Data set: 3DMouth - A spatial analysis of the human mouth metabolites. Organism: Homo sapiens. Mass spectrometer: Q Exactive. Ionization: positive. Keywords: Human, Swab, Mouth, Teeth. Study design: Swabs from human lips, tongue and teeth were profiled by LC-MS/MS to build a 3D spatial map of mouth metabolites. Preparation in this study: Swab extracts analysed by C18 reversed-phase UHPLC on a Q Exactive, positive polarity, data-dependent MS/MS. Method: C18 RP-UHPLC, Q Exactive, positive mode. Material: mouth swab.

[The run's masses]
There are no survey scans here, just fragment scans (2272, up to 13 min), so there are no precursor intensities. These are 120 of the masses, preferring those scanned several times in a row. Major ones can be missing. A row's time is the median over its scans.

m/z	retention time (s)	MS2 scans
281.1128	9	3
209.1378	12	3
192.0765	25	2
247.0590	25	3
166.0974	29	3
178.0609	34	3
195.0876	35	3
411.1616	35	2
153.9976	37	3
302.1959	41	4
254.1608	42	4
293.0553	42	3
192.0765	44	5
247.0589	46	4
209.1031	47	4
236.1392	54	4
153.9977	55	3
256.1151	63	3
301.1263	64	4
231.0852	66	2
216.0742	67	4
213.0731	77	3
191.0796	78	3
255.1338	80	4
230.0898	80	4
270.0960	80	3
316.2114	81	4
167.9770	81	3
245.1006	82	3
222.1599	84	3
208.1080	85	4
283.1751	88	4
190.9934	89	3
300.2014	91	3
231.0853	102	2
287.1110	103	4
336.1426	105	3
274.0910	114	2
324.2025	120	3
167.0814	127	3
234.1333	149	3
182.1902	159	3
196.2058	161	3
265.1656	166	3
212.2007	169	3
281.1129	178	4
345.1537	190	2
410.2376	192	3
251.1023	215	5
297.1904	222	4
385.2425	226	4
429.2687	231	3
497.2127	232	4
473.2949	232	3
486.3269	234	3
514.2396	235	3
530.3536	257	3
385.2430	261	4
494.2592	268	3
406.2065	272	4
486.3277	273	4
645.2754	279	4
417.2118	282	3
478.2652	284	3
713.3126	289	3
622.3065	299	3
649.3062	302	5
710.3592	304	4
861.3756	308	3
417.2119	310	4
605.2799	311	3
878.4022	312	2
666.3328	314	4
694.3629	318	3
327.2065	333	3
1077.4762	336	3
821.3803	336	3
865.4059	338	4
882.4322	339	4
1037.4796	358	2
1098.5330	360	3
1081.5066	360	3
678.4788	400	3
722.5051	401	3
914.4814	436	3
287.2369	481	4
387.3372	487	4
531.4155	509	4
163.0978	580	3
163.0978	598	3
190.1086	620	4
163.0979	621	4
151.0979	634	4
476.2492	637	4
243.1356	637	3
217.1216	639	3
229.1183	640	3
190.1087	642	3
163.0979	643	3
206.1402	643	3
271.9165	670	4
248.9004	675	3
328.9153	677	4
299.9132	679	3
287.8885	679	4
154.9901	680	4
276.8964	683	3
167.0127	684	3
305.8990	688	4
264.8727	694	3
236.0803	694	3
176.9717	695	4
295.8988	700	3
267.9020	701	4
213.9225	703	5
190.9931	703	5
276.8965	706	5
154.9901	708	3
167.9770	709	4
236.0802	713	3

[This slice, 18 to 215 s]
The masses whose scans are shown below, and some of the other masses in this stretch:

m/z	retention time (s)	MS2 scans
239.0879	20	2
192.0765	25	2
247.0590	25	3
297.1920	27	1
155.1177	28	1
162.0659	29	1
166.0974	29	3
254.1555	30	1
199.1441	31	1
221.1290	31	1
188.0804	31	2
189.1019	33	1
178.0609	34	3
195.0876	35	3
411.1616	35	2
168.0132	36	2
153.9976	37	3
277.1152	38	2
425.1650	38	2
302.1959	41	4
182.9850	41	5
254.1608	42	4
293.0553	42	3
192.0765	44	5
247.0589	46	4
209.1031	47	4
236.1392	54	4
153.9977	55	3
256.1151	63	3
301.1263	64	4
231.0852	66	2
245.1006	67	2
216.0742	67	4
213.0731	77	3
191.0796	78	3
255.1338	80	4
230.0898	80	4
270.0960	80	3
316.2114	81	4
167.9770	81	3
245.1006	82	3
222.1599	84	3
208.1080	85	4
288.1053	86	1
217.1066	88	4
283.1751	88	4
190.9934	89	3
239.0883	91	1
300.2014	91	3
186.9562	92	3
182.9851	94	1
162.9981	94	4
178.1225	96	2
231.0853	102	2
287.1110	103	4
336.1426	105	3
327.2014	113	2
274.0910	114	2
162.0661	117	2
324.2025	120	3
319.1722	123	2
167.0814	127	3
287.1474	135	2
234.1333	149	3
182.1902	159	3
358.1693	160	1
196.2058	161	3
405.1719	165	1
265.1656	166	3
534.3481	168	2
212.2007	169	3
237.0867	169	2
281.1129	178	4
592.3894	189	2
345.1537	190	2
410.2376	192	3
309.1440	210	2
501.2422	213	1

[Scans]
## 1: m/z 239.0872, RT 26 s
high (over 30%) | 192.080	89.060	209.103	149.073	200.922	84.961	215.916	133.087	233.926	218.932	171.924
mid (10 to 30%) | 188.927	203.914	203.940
Reads as inorganic or metal-containing ion. This scan alone may not settle the call.

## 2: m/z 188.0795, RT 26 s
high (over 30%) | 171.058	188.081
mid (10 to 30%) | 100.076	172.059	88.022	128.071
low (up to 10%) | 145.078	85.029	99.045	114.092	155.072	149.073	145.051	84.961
Ion formula C8H11N3NaO+; adduct and structure open. Another ion of the same compound would help confirm this.

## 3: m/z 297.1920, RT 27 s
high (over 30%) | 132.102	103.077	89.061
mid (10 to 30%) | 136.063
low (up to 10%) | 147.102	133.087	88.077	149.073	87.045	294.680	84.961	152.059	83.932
Tentative composition C13H29O7+. Some main peaks are unassigned, so the spectrum may be mixed.

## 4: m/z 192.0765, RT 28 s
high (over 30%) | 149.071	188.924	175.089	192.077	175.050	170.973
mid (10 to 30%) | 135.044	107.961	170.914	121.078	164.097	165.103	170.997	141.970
Ion formula C9H10N3O2+; adduct and structure open. This scan alone may not settle the call. Some main peaks are unassigned, so the spectrum may be mixed.

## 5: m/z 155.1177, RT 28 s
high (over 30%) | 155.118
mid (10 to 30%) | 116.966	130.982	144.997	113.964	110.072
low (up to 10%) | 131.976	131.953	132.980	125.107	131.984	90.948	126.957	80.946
C8H15N2O+; most likely C8H14N2O as [M+H]+. No structure assigned.

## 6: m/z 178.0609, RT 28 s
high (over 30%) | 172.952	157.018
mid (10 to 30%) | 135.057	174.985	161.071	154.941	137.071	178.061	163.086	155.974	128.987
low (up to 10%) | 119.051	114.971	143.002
C8H8N3O2+; most likely C8H7N3O2 as [M+H]+. No structure assigned. Some main peaks are unassigned, so the spectrum may be mixed.

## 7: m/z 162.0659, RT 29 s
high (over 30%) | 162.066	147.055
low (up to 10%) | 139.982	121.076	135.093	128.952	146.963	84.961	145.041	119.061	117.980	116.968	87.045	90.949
Ion formula C8H8N3O+; adduct and structure open. This scan alone may not settle the call.

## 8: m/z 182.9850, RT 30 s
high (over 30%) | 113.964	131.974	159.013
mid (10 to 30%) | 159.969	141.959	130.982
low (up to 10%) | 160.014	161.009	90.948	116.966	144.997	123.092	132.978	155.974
Reads as inorganic or metal-containing ion.

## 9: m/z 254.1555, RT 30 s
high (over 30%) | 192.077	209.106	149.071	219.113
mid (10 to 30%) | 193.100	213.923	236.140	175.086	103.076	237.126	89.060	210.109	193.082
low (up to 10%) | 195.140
By mass alone: 103.076 C5H11O2+, 89.060 C4H9O2+. Formula: undetermined. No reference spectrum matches.

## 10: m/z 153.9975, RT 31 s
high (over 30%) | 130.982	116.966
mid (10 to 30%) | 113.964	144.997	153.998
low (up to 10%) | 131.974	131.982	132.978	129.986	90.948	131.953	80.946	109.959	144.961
Reads as inorganic or metal-containing ion.

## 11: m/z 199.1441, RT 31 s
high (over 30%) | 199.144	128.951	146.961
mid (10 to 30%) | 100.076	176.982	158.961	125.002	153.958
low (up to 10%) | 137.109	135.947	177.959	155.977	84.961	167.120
Ion formula C10H19N2O2+; adduct and structure open. Another ion of the same compound would help confirm this.

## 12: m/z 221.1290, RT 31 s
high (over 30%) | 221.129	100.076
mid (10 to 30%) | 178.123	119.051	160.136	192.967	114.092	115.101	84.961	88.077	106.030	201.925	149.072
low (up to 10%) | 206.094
Ion formula C12H17N2O2+; adduct and structure open. This scan alone may not settle the call.

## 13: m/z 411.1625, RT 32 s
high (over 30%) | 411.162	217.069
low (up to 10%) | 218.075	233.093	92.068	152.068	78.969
Tentatively 1,4,7,14,17-pentaoxacyclotricosane-8,13,18,23-tetrone, O=C1CCCCC(=O)OCCOC(=O)CCCCC(=O)OCCOCCO1 (C18H28O9, [M+Na]+). Another ion of the same compound would help confirm this.
Peaks: 217.069: C7H14NaO6+ | 411.162: precursor

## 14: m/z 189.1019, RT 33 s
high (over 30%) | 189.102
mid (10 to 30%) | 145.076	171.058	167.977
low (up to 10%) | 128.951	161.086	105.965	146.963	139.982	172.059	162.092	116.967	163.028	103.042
C11H13N2O+; most likely C11H12N2O as [M+H]+. No structure assigned.

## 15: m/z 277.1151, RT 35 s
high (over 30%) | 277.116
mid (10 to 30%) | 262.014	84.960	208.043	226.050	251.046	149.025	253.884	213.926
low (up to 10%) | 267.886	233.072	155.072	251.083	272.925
Ion formula C12H18N2NaO4+; adduct and structure open. Another ion of the same compound would help confirm this.

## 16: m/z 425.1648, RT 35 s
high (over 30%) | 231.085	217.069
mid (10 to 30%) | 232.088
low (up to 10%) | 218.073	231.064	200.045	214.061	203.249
Ranked ion formulas (unconfirmed): C22H25N4O3S+, score 0.14. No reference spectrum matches.

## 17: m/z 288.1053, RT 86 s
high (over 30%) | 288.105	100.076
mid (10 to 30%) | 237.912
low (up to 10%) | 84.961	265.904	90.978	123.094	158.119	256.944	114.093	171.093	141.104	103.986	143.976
By mass alone: 158.119 C8H16NO2+, 100.076 C5H10NO+. Formula: undetermined. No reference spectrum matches.

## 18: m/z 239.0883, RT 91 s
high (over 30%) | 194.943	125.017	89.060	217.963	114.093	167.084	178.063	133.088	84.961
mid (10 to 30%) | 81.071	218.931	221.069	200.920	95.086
By mass alone: 95.086 C7H11+, 89.060 C4H9O2+. Formula: undetermined. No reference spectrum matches.

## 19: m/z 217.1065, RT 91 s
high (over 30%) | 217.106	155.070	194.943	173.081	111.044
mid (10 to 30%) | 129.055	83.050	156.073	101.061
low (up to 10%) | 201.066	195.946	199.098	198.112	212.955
By mass alone: 83.050 C5H7O+. Formula: undetermined. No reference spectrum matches.

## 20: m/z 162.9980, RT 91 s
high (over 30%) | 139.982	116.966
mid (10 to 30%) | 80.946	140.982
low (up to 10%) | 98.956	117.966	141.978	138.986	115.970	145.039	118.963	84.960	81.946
Reads as inorganic or metal-containing ion.

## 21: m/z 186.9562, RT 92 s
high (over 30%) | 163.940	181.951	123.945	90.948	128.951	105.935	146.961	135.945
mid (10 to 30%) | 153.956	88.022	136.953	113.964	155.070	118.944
Reads as inorganic or metal-containing ion.

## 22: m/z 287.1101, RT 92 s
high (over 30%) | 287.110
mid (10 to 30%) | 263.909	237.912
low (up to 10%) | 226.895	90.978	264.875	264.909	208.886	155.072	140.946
Reads as inorganic or metal-containing ion.

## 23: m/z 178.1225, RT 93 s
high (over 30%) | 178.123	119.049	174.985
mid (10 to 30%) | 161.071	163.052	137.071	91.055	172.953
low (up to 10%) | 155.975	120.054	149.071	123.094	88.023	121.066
Ion formula C11H16NO+; adduct and structure open.

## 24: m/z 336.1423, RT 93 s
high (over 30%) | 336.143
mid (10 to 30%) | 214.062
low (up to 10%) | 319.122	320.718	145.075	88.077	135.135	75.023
C16H19N5NaO2+; most likely C16H19N5O2 as [M+Na]+. No structure assigned. This scan alone may not settle the call.
Peaks: 88.077: C4H10NO+ | 145.075: C7H10N2Na+ | 336.143: precursor

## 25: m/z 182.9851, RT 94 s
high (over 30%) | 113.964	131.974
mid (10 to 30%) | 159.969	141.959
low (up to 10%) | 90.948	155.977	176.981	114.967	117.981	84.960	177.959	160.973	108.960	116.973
Reads as inorganic or metal-containing ion.

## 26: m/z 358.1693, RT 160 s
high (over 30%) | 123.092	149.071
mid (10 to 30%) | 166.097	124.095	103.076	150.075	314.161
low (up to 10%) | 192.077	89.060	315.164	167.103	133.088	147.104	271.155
By mass alone: 166.097 C8H12N3O+, 123.092 C7H11N2+, 103.076 C5H11O2+, 89.060 C4H9O2+. Formula: undetermined. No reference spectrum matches.

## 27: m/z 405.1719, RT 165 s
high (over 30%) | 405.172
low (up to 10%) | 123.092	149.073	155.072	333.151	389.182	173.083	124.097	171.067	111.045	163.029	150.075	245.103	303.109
By mass alone: 123.092 C7H11N2+. Formula: undetermined. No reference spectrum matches.

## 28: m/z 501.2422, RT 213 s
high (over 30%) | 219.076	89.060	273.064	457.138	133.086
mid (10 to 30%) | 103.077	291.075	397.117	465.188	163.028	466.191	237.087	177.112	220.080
By mass alone: 89.060 C4H9O2+. Formula: undetermined. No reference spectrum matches.

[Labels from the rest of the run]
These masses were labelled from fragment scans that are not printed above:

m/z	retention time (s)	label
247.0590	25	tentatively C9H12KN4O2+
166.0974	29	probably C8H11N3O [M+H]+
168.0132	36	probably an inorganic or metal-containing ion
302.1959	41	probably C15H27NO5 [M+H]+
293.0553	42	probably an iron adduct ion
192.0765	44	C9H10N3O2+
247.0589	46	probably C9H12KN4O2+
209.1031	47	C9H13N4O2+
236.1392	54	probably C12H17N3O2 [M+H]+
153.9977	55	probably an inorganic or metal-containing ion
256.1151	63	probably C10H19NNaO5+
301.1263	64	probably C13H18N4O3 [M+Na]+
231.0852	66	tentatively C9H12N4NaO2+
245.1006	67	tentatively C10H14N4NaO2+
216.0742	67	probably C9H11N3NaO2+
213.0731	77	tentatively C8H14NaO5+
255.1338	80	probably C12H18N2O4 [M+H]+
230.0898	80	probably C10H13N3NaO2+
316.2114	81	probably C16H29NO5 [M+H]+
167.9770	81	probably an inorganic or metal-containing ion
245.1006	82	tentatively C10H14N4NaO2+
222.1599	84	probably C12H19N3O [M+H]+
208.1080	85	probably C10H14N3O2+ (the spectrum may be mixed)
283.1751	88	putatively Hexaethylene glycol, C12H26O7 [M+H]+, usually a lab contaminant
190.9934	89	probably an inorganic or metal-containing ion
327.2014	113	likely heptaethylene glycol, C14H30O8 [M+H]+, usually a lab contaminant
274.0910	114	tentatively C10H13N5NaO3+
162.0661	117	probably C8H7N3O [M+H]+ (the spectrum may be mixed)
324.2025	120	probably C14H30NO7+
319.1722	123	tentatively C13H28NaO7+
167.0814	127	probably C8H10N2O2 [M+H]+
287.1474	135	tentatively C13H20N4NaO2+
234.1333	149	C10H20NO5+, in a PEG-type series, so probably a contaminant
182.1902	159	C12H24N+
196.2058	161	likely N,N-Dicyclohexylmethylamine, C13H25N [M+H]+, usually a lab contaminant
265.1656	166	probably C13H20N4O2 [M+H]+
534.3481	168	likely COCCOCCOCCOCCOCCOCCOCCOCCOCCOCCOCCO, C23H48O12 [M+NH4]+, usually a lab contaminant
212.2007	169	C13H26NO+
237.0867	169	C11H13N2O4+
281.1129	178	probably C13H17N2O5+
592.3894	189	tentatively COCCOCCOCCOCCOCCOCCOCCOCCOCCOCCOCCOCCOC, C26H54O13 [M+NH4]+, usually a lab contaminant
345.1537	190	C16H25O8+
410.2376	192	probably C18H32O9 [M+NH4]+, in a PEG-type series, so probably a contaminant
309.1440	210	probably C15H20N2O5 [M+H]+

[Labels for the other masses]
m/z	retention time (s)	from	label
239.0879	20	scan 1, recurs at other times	probably an inorganic or metal-containing ion (perhaps background, or a peak's tail)
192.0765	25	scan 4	probably C9H10N3O2+ (the spectrum may be mixed)
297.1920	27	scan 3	tentatively C13H29O7+ (the spectrum may be mixed)
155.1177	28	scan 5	probably C8H14N2O [M+H]+
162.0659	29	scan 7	probably C8H8N3O+
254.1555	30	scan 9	unknown
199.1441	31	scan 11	probably C10H19N2O2+
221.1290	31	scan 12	probably C12H17N2O2+
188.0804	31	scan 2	probably C8H11N3NaO+
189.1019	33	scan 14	probably C11H12N2O [M+H]+
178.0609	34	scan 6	probably C8H7N3O2 [M+H]+ (the spectrum may be mixed)
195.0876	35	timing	probably [M+NH4]+ of the molecule that gives 178.0609 (C8H7N3O2)
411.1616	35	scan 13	tentatively 1,4,7,14,17-pentaoxacyclotricosane-8,13,18,23-tetrone, C18H28O9 [M+Na]+, usually a lab contaminant
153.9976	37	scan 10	probably an inorganic or metal-containing ion
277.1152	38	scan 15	probably C12H18N2NaO4+
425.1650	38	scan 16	unknown
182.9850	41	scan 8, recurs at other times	probably an inorganic or metal-containing ion (perhaps background, or a peak's tail)
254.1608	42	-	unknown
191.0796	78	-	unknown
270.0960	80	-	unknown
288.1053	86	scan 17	unknown
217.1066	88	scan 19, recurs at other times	unknown (perhaps background, or a peak's tail)
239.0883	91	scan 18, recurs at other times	unknown (perhaps background, or a peak's tail)
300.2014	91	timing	probably [M+NH4]+ of the molecule that gives 283.1751 (putatively Hexaethylene glycol), usually a lab contaminant
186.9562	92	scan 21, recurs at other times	probably an inorganic or metal-containing ion (perhaps background, or a peak's tail)
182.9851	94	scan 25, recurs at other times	probably an inorganic or metal-containing ion (perhaps background, or a peak's tail)
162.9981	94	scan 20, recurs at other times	probably an inorganic or metal-containing ion (perhaps background, or a peak's tail)
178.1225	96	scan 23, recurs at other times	probably C11H16NO+ (perhaps background, or a peak's tail)
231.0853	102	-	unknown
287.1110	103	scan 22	probably an inorganic or metal-containing ion
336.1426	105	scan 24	probably C16H19N5O2 [M+Na]+
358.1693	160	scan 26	unknown
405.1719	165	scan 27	unknown
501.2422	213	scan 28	unknown

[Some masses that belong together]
- At 34 s, 2 masses probably come from one molecule, C8H7N3O2: 178.0609 [M+H]+ and 195.0876 [M+NH4]+.
- At 88 s, 2 masses probably come from one molecule, putatively Hexaethylene glycol (C12H26O7), usually a lab contaminant: 283.1751 [M+H]+ and 300.2014 [M+NH4]+.